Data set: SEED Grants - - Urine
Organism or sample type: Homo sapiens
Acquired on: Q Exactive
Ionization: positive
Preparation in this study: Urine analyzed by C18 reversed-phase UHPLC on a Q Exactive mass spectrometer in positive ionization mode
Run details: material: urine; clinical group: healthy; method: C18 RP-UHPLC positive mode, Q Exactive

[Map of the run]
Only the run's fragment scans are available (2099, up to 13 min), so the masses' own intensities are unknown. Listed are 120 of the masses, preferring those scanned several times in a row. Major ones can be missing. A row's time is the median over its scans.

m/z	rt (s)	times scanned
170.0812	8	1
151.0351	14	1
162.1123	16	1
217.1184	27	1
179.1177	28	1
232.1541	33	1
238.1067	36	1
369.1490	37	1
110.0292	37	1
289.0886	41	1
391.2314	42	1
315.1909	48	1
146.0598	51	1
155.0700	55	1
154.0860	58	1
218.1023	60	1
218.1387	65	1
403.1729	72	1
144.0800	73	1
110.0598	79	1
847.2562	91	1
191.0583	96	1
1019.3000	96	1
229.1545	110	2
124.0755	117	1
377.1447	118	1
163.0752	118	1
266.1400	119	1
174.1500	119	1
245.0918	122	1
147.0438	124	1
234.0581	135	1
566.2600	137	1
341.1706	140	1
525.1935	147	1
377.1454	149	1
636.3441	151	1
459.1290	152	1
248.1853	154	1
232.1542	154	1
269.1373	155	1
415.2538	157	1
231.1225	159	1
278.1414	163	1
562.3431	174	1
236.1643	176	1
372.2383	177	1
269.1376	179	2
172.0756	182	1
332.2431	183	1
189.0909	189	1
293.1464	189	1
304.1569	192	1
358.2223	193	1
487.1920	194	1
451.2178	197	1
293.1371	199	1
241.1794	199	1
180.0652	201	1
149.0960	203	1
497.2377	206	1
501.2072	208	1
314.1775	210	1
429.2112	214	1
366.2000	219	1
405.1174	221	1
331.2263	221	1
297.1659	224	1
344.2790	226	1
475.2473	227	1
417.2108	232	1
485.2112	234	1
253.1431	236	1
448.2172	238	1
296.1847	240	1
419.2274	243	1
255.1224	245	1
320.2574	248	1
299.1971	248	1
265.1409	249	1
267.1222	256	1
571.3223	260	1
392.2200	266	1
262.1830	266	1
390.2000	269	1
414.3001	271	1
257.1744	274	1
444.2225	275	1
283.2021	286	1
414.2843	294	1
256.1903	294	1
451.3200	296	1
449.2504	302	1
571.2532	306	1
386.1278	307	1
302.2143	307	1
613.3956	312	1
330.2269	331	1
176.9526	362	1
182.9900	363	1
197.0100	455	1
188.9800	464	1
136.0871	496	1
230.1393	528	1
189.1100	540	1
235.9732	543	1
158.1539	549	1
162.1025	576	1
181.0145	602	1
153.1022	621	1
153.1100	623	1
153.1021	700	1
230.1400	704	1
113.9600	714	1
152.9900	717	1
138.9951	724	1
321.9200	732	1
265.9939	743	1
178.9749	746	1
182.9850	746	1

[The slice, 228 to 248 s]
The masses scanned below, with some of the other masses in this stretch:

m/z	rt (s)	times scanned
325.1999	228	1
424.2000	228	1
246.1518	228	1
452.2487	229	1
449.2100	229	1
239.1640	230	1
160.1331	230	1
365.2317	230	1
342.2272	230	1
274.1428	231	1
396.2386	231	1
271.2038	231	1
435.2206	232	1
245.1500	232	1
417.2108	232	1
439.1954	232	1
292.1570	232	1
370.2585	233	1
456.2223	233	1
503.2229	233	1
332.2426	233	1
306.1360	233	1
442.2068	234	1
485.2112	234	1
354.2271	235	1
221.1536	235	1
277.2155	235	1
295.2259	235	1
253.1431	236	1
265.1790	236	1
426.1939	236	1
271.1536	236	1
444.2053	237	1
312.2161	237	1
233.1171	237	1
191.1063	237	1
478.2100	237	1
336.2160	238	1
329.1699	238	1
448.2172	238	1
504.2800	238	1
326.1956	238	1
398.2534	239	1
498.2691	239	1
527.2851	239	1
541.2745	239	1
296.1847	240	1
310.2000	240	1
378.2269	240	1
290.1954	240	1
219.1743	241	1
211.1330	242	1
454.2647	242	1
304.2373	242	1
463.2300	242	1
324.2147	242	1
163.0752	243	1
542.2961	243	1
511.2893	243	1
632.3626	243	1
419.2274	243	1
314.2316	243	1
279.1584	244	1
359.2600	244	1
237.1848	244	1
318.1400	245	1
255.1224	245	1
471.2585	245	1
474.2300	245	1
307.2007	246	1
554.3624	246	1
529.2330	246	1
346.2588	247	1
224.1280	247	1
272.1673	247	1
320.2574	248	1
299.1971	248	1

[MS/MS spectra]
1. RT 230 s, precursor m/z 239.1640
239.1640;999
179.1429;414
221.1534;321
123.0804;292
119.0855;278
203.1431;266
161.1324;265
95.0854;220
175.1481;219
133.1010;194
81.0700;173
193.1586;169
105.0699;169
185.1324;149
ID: C14H23O3+; most likely C14H22O3 as [M+H]+. No structure assigned.
Peak formulas, by exact mass: 81.0700: C6H9+; 95.0854: C7H11+; 105.0699: C8H9+; 119.0855: C9H11+; 123.0804: C8H11O+; 133.1010: C10H13+; 161.1324: C12H17+ (loss of C2H6O3); 175.1481: C13H19+ (loss of CH2O2 + H2O); 179.1429: C12H19O+ (loss of C2H4O2); 185.1324: C14H17+ (loss of 3 H2O); 193.1586: C13H21O+ (loss of CH2O2); 203.1431: C14H19O+ (loss of 2 H2O); 221.1534: C14H21O2+ (loss of H2O); 239.1640: C14H23O3+ (precursor)
Ranked candidates for C14H22O3 [M+H]+: 3,4-Dimethyl-5-pentyl-2-furanpropanoic acid, CCCCCc1oc(CCC(=O)O)c(C)c1C: 8%; other: 92%

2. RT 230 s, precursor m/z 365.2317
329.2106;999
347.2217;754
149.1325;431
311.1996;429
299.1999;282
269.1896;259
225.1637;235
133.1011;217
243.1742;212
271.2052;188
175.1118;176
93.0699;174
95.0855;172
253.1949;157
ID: Composition C21H33O5+; not identified further. Likely class: Steroids and steroid derivatives.
Peak formulas, by exact mass: 93.0699: C7H9+; 95.0855: C7H11+; 133.1011: C10H13+; 149.1325: C11H17+; 175.1118: C12H15O+; 243.1742: C17H23O+; 253.1949: C19H25+; 269.1896: C19H25O+; 271.2052: C19H27O+ (loss of C2H6O4); 299.1999: C20H27O2+; 311.1996: C21H27O2+ (loss of 3 H2O); 329.2106: C21H29O3+ (loss of 2 H2O); 347.2217: C21H31O4+ (loss of H2O)

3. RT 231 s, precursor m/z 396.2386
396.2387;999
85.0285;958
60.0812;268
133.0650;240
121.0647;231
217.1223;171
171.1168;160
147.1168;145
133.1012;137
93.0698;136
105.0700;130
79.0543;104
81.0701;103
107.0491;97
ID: [M+H]+ of CAR 14:4;O2, C21H33NO6 (rule-based lipid annotation).
Peak formulas, by exact mass: 60.0812: C3H10N+; 79.0543: C6H7+; 81.0701: C6H9+; 85.0285: C4H5O2+; 93.0698: C7H9+; 105.0700: C8H9+; 107.0491: C7H7O+; 121.0647: C8H9O+; 133.0650: C9H9O+; 133.1012: C10H13+; 147.1168: C11H15+; 171.1168: C13H15+; 217.1223: C14H17O2+; 396.2387: C21H34NO6+ (precursor)

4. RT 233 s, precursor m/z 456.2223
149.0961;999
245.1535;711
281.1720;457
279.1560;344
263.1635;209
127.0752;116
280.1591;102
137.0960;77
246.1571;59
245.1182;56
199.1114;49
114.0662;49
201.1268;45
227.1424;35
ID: C22H34NO9+; most likely C22H30O9 as [M+NH4]+. No structure assigned. Likely class: Organooxygen compounds.
Peak formulas, by exact mass: 127.0752: C7H11O2+; 137.0960: C9H13O+; 149.0961: C10H13O+; 199.1114: C14H15O+; 201.1268: C14H17O+; 245.1182: C15H17O3+; 245.1535: C16H21O2+; 263.1635: C16H23O3+

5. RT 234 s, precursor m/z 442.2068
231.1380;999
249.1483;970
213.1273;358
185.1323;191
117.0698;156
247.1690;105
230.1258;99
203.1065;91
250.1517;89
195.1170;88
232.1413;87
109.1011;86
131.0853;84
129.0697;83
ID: C21H32NO9+; most likely C21H28O9 as [M+NH4]+. No structure assigned.
Peak formulas, by exact mass: 109.1011: C8H13+; 117.0698: C9H9+; 129.0697: C10H9+; 131.0853: C10H11+; 185.1323: C14H17+; 195.1170: C15H15+; 203.1065: C13H15O2+; 213.1273: C15H17O+; 231.1380: C15H19O2+; 247.1690: C16H23O2+; 249.1483: C15H21O3+

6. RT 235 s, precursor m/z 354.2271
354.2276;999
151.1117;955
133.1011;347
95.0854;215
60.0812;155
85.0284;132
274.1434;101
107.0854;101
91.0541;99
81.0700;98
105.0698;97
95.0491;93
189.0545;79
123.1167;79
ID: C19H32NO5+; most likely C19H31NO5 as [M+H]+. No structure assigned.
Peak formulas, by exact mass: 60.0812: C3H10N+; 81.0700: C6H9+; 85.0284: C4H5O2+; 91.0541: C7H7+; 95.0491: C6H7O+; 95.0854: C7H11+; 105.0698: C8H9+; 107.0854: C8H11+; 123.1167: C9H15+; 133.1011: C10H13+; 151.1117: C10H15O+; 189.0545: C11H9O3+; 274.1434: C16H20NO3+; 354.2276: C19H32NO5+ (precursor)
Ranked candidates for C19H31NO5 [M+H]+: CCC=CCC1C(=O)CCC1CC(=O)OC(CC(=O)[O-])C[N+](C)(C)C (in silico): 18%; other: 82%

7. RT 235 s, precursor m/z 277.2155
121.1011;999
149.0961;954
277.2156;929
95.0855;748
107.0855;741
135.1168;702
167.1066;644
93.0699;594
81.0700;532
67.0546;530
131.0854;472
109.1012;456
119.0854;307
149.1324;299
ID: Composition C18H29O2+; not identified further. Likely class: Fatty Acyls.
Peak formulas, by exact mass: 67.0546: C5H7+; 81.0700: C6H9+; 93.0699: C7H9+; 95.0855: C7H11+; 107.0855: C8H11+; 109.1012: C8H13+; 119.0854: C9H11+; 121.1011: C9H13+; 131.0854: C10H11+; 135.1168: C10H15+; 149.0961: C10H13O+; 149.1324: C11H17+; 167.1066: C10H15O2+; 277.2156: C18H29O2+ (precursor)

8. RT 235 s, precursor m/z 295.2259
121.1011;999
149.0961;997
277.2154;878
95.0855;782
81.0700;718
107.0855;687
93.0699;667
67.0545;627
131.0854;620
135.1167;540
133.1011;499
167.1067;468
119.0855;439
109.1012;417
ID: Composition C18H31O3+; not identified further.
Peak formulas, by exact mass: 67.0545: C5H7+; 81.0700: C6H9+; 93.0699: C7H9+; 95.0855: C7H11+; 107.0855: C8H11+; 109.1012: C8H13+; 119.0855: C9H11+; 121.1011: C9H13+; 131.0854: C10H11+; 133.1011: C10H13+; 135.1167: C10H15+; 149.0961: C10H13O+; 167.1067: C10H15O2+; 277.2154: C18H29O2+ (loss of H2O)

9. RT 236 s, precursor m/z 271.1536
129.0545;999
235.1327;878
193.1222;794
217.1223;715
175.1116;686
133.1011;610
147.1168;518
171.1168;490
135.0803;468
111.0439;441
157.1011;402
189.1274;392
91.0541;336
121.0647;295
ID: Composition C14H23O5+; not identified further.
Peak formulas, by exact mass: 91.0541: C7H7+; 111.0439: C6H7O2+; 121.0647: C8H9O+; 129.0545: C6H9O3+; 133.1011: C10H13+; 135.0803: C9H11O+; 147.1168: C11H15+; 157.1011: C12H13+; 171.1168: C13H15+; 175.1116: C12H15O+; 189.1274: C13H17O+; 193.1222: C12H17O2+ (loss of C2H6O3); 217.1223: C14H17O2+ (loss of 3 H2O); 235.1327: C14H19O3+ (loss of 2 H2O)

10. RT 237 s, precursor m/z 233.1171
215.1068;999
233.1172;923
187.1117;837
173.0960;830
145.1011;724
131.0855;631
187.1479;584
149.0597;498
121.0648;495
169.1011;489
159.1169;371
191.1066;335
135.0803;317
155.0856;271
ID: Composition C14H17O3+; not identified further.
Peak formulas, by exact mass: 121.0648: C8H9O+; 131.0855: C10H11+; 135.0803: C9H11O+ (loss of C5H6O2); 145.1011: C11H13+ (loss of C3H4O3); 149.0597: C9H9O2+ (loss of C5H8O); 155.0856: C12H11+ (loss of C2H6O3); 159.1169: C12H15+ (loss of C2H2O3); 169.1011: C13H13+ (loss of CH2O2 + H2O); 173.0960: C12H13O+ (loss of C2H4O2); 187.1117: C13H15O+ (loss of CH2O2); 191.1066: C12H15O2+ (loss of C2H2O); 215.1068: C14H15O2+ (loss of H2O); 233.1172: C14H17O3+ (precursor)

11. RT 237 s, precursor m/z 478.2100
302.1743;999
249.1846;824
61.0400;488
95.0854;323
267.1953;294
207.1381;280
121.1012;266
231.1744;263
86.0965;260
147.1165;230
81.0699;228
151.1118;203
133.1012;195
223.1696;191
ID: Tentative formulas, best first: C23H33N3O6P+, score 0.10. Fragments with one fitting formula: 151.1118 C10H15O+, 147.1165 C11H15+, 133.1012 C10H13+, 121.1012 C9H13+, 95.0854 C7H11+, 86.0965 C5H12N+, 81.0699 C6H9+.

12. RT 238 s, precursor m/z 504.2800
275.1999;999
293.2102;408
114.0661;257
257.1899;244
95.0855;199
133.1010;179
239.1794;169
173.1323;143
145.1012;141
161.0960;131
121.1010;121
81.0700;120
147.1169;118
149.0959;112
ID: C24H42NO10+; most likely C24H38O10 as [M+NH4]+. No structure assigned.
Peak formulas, by exact mass: 81.0700: C6H9+; 95.0855: C7H11+; 121.1010: C9H13+; 133.1010: C10H13+; 145.1012: C11H13+; 147.1169: C11H15+; 149.0959: C10H13O+; 161.0960: C11H13O+; 173.1323: C13H17+; 239.1794: C18H23+; 257.1899: C18H25O+; 275.1999: C18H27O2+; 293.2102: C18H29O3+

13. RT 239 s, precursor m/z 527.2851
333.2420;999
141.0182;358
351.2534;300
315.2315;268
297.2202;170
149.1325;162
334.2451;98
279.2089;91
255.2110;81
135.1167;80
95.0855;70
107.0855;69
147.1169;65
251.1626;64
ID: C27H43O10+; most likely C27H42O10 as [M+H]+. No structure assigned.
Peak formulas, by exact mass: 95.0855: C7H11+; 107.0855: C8H11+; 135.1167: C10H15+; 141.0182: C6H5O4+; 147.1169: C11H15+; 149.1325: C11H17+; 255.2110: C19H27+; 297.2202: C21H29O+; 315.2315: C21H31O2+; 333.2420: C21H33O3+; 351.2534: C21H35O4+
Ranked candidates for C27H42O10 [M+H]+: CC12CC(=O)C3C(CCC4CC(OC5OC(C(=O)O)C(O)C(O)C5O)CCC43C)C1CCC2C(O)CO: 8%; CC12CCC(O)CC1CCC1C2CCC2(C)C1CCC2(O)C(=O)COC1OC(C(=O)O)C(O)C(O)C1O: 4%; other: 88%

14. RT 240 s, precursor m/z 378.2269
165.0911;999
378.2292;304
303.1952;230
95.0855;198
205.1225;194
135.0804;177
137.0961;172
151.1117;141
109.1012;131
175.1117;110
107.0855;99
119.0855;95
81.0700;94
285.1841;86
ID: Composition C21H32NO5+; not identified further. Likely class: Carboxylic acids and derivatives.
Peak formulas, by exact mass: 81.0700: C6H9+; 95.0855: C7H11+; 107.0855: C8H11+; 109.1012: C8H13+; 119.0855: C9H11+; 135.0804: C9H11O+; 137.0961: C9H13O+; 151.1117: C10H15O+; 165.0911: C10H13O2+; 175.1117: C12H15O+; 205.1225: C13H17O2+; 285.1841: C19H25O2+ (loss of C2H7NO3); 303.1952: C19H27O3+ (loss of C2H5NO2); 378.2292: C21H32NO5+ (precursor)

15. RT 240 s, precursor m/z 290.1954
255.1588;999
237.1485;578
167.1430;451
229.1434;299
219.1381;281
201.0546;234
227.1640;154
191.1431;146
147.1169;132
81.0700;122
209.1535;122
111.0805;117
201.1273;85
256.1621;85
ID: C14H28NO5+; most likely C14H24O5 as [M+NH4]+. No structure assigned.
Peak formulas, by exact mass: 81.0700: C6H9+; 111.0805: C7H11O+; 147.1169: C11H15+; 167.1430: C11H19O+; 191.1431: C13H19O+; 201.1273: C14H17O+; 209.1535: C13H21O2+; 219.1381: C14H19O2+; 227.1640: C13H23O3+ (loss of CH5NO2); 229.1434: C12H21O4+ (loss of C2H7NO); 237.1485: C14H21O3+ (loss of 2 H2O + NH3); 255.1588: C14H23O4+ (loss of H2O + NH3)

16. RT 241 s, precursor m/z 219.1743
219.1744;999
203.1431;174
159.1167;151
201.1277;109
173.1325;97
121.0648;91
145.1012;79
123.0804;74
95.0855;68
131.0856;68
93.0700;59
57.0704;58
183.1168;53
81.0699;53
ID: Composition C15H23O+; not identified further.
Peak formulas, by exact mass: 57.0704: C4H9+; 81.0699: C6H9+; 93.0700: C7H9+; 95.0855: C7H11+; 121.0648: C8H9O+ (loss of C7H14); 123.0804: C8H11O+ (loss of C7H12); 131.0856: C10H11+ (loss of C5H12O); 145.1012: C11H13+ (loss of C4H10O); 159.1167: C12H15+ (loss of C3H8O); 173.1325: C13H17+ (loss of C2H6O); 203.1431: C14H19O+ (loss of CH4); 219.1744: C15H23O+ (precursor)

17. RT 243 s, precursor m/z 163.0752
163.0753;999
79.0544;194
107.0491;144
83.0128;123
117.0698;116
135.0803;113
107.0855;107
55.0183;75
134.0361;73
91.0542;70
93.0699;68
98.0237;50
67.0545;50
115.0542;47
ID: Composition C10H11O2+; not identified further.
Peak formulas, by exact mass: 55.0183: C3H3O+; 67.0545: C5H7+ (loss of C5H4O2); 79.0544: C6H7+ (loss of C4H4O2); 83.0128: C4H3O2+ (loss of C6H8); 91.0542: C7H7+ (loss of C3H4O2); 93.0699: C7H9+ (loss of C3H2O2); 107.0491: C7H7O+ (loss of C3H4O); 107.0855: C8H11+ (loss of C2O2); 115.0542: C9H7+ (loss of CH4O2); 117.0698: C9H9+ (loss of CH2O2); 134.0361: C8H6O2+•; 135.0803: C9H11O+ (loss of CO); 163.0753: C10H11O2+ (precursor)

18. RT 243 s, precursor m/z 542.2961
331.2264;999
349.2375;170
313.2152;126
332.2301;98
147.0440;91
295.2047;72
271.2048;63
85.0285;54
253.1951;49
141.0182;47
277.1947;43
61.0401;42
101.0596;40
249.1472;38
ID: C27H44NO10+; most likely C27H40O10 as [M+NH4]+. No structure assigned.
Peak formulas, by exact mass: 85.0285: C4H5O2+; 101.0596: C5H9O2+; 141.0182: C6H5O4+; 147.0440: C9H7O2+; 253.1951: C19H25+; 271.2048: C19H27O+; 277.1947: C21H25+; 295.2047: C21H27O+; 313.2152: C21H29O2+; 331.2264: C21H31O3+; 349.2375: C21H33O4+
Ranked candidates for C27H40O10 [M+NH4]+: CC12CC(=O)C3C(CCC4CC(O)CCC43C)C1CCC2C(=O)COC1OC(C(=O)O)C(O)C(O)C1O: 7%; CC12CC(=O)C3C(CCC4CC(OC5OC(C(=O)O)C(O)C(O)C5O)CCC43C)C1CCC2C(=O)CO: 6%; other: 87%

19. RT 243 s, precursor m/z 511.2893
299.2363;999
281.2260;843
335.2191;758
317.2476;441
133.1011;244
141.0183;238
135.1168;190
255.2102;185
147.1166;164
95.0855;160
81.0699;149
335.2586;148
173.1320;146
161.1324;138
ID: C27H43O9+; most likely C27H42O9 as [M+H]+. No structure assigned.
Peak formulas, by exact mass: 81.0699: C6H9+; 95.0855: C7H11+; 133.1011: C10H13+; 135.1168: C10H15+; 141.0183: C6H5O4+; 147.1166: C11H15+; 161.1324: C12H17+; 173.1320: C13H17+; 255.2102: C19H27+; 281.2260: C21H29+; 299.2363: C21H31O+; 317.2476: C21H33O2+; 335.2586: C21H35O3+

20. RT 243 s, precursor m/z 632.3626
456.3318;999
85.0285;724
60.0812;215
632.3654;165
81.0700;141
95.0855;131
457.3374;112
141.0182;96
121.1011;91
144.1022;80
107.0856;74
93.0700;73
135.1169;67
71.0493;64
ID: Tentative formulas, best first: C31H54NO12+, score 0.54. Assuming C31H54NO12+: assigned product ions: 456.3318 C25H46NO6+, 141.0182 C6H5O4+, 135.1169 C10H15+, 121.1011 C9H13+, 107.0856 C8H11+, 95.0855 C7H11+, 93.0700 C7H9+, 85.0285 C4H5O2+, 81.0700 C6H9+, 71.0493 C4H7O+. Mass differences fit C6H8O6 to 456.3318.

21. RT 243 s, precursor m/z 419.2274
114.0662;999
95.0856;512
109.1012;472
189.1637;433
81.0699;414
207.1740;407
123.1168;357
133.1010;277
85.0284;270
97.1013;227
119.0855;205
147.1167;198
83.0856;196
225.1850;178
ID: C20H35O9+; most likely C20H34O9 as [M+H]+. No structure assigned.
Peak formulas, by exact mass: 81.0699: C6H9+; 83.0856: C6H11+; 85.0284: C4H5O2+; 95.0856: C7H11+; 97.1013: C7H13+; 109.1012: C8H13+; 119.0855: C9H11+; 123.1168: C9H15+; 133.1010: C10H13+; 147.1167: C11H15+; 189.1637: C14H21+; 207.1740: C14H23O+; 225.1850: C14H25O2+

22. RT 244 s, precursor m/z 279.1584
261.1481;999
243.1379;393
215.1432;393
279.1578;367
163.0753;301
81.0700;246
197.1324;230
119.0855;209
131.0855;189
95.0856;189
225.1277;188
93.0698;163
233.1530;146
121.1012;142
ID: Composition C16H23O4+; not identified further.
Peak formulas, by exact mass: 81.0700: C6H9+; 93.0698: C7H9+; 95.0856: C7H11+; 119.0855: C9H11+; 121.1012: C9H13+; 131.0855: C10H11+; 163.0753: C10H11O2+; 197.1324: C15H17+; 215.1432: C15H19O+ (loss of CH2O2 + H2O); 225.1277: C16H17O+ (loss of 3 H2O); 233.1530: C15H21O2+ (loss of CH2O2); 243.1379: C16H19O2+ (loss of 2 H2O); 261.1481: C16H21O3+ (loss of H2O); 279.1578: C16H23O4+ (precursor)

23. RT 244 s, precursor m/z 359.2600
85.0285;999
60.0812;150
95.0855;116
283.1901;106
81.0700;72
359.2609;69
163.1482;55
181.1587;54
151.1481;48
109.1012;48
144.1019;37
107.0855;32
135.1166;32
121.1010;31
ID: Fragments with one fitting formula: 163.1482 C12H19+, 95.0855 C7H11+, 85.0285 C4H5O2+, 81.0700 C6H9+, 60.0812 C3H10N+.

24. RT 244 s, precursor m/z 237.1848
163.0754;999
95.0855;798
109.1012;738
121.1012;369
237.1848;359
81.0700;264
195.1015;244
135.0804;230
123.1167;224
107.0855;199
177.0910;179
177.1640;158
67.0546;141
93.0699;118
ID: Composition C15H25O2+; not identified further.
Peak formulas, by exact mass: 67.0546: C5H7+; 81.0700: C6H9+; 93.0699: C7H9+; 95.0855: C7H11+; 107.0855: C8H11+; 109.1012: C8H13+; 121.1012: C9H13+; 123.1167: C9H15+; 135.0804: C9H11O+; 177.1640: C13H21+ (loss of C2H4O2); 237.1848: C15H25O2+ (precursor)

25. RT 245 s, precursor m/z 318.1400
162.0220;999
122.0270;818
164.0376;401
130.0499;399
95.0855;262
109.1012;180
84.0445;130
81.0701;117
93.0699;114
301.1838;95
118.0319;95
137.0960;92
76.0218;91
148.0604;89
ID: Fragments with one fitting formula: 109.1012 C8H13+, 95.0855 C7H11+, 93.0699 C7H9+, 84.0445 C4H6NO+, 81.0701 C6H9+.

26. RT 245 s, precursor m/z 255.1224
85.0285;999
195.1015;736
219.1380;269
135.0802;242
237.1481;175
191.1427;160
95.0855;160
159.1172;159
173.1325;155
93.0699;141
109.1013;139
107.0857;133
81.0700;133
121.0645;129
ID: C13H19O5+; most likely C13H18O5 as [M+H]+. No structure assigned.
Peak formulas, by exact mass: 81.0700: C6H9+; 85.0285: C4H5O2+; 93.0699: C7H9+; 95.0855: C7H11+; 107.0857: C8H11+; 109.1013: C8H13+; 121.0645: C8H9O+; 135.0802: C9H11O+; 159.1172: C12H15+ (loss of CH4O5); 195.1015: C11H15O3+ (loss of C2H4O2)

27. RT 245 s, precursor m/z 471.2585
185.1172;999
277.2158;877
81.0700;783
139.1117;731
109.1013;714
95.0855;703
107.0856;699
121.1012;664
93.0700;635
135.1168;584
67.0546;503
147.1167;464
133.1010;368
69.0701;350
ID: Composition C24H39O9+; not identified further.
Peak formulas, by exact mass: 67.0546: C5H7+; 69.0701: C5H9+; 81.0700: C6H9+; 93.0700: C7H9+; 95.0855: C7H11+; 107.0856: C8H11+; 109.1013: C8H13+; 121.1012: C9H13+; 133.1010: C10H13+; 135.1168: C10H15+; 139.1117: C9H15O+; 147.1167: C11H15+; 185.1172: C10H17O3+; 277.2158: C18H29O2+

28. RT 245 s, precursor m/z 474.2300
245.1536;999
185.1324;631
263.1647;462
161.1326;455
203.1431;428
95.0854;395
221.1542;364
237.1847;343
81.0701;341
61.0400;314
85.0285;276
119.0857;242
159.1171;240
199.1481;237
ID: C22H36NO10+; most likely C22H32O10 as [M+NH4]+. No structure assigned.
Peak formulas, by exact mass: 81.0701: C6H9+; 85.0285: C4H5O2+; 95.0854: C7H11+; 119.0857: C9H11+; 159.1171: C12H15+; 161.1326: C12H17+; 185.1324: C14H17+; 199.1481: C15H19+; 203.1431: C14H19O+; 221.1542: C14H21O2+; 237.1847: C15H25O2+; 245.1536: C16H21O2+; 263.1647: C16H23O3+

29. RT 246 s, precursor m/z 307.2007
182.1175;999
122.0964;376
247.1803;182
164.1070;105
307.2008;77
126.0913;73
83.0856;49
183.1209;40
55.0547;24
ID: Ion formula probably C17H27N2O3+.
Peak formulas, by exact mass: 83.0856: C6H11+; 122.0964: C8H12N+; 126.0913: C7H12NO+; 164.1070: C10H14NO+; 182.1175: C10H16NO2+; 247.1803: C15H23N2O+ (loss of C2H4O2); 307.2008: C17H27N2O3+ (precursor)

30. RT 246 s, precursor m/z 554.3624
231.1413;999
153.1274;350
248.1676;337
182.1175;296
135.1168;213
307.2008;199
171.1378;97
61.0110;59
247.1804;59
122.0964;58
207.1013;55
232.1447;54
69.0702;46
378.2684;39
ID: Fragments with one fitting formula: 171.1378 C10H19O2+, 153.1274 C10H17O+, 135.1168 C10H15+, 122.0964 C8H12N+.

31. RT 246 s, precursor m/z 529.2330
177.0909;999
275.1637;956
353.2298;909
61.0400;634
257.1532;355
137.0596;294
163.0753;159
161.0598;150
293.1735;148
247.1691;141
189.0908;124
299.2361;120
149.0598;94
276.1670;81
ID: Not annotated.

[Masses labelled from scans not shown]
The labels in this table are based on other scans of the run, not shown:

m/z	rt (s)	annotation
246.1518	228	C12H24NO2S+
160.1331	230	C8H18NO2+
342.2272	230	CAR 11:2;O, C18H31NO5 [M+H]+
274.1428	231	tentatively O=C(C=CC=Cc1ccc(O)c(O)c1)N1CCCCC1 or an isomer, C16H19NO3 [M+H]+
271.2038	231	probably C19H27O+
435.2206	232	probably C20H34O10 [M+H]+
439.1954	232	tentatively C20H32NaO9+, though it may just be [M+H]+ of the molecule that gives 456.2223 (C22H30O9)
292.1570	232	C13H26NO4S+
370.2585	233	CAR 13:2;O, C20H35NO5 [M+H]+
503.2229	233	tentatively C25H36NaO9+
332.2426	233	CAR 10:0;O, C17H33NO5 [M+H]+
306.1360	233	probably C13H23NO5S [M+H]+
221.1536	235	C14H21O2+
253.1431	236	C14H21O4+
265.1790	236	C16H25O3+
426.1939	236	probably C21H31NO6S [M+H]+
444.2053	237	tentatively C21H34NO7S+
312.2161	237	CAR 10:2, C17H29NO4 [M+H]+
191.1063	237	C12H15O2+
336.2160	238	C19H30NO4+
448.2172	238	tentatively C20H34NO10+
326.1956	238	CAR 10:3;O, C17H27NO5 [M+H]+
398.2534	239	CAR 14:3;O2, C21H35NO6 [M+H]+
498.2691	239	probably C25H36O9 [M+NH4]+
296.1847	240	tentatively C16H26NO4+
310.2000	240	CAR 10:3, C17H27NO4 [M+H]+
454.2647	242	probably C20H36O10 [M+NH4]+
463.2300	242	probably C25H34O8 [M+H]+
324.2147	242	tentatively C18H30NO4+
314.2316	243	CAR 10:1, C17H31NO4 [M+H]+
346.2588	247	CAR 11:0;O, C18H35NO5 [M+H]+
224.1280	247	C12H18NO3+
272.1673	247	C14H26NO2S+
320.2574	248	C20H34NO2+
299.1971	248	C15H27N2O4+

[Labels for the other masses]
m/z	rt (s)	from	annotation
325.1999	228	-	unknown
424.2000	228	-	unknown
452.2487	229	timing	probably [M+NH4]+ of the molecule that gives 435.2206 (C20H34O10)
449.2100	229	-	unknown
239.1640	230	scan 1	probably C14H22O3 [M+H]+
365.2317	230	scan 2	C21H33O5+
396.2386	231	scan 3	CAR 14:4;O2, C21H33NO6 [M+H]+
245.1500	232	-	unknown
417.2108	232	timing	probably [M+H-H2O]+ of the molecule that gives 435.2206 (C20H34O10)
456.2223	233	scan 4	probably C22H30O9 [M+NH4]+
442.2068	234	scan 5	probably C21H28O9 [M+NH4]+
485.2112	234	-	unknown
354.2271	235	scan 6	probably C19H31NO5 [M+H]+
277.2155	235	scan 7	C18H29O2+
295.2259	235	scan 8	C18H31O3+
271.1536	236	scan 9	C14H23O5+
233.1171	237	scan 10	C14H17O3+
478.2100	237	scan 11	unknown
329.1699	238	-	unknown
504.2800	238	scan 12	probably C24H38O10 [M+NH4]+
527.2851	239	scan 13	probably C27H42O10 [M+H]+
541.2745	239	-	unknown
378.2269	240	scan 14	C21H32NO5+
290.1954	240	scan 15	probably C14H24O5 [M+NH4]+
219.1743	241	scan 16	C15H23O+
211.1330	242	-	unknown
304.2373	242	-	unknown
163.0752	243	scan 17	C10H11O2+
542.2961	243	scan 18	probably C27H40O10 [M+NH4]+
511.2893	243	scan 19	probably C27H42O9 [M+H]+
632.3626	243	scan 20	unknown
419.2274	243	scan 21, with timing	probably [M+H-H2O]+ of the molecule that gives 454.2647 (C20H36O10)
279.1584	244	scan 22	C16H23O4+
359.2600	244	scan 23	unknown
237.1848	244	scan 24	C15H25O2+
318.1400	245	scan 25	unknown
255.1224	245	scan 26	probably C13H18O5 [M+H]+
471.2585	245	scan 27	C24H39O9+
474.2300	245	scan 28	probably C22H32O10 [M+NH4]+
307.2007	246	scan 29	tentatively C17H27N2O3+
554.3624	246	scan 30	unknown
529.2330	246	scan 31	unknown

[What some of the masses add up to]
- At 232 s, 3 masses probably come from one molecule, C20H34O10: 435.2206 [M+H]+, 452.2487 [M+NH4]+ and 417.2108 [M+H-H2O]+.
- At 242 s, 2 masses probably come from one molecule, C20H36O10: 454.2647 [M+NH4]+ and 419.2274 [M+H-H2O]+.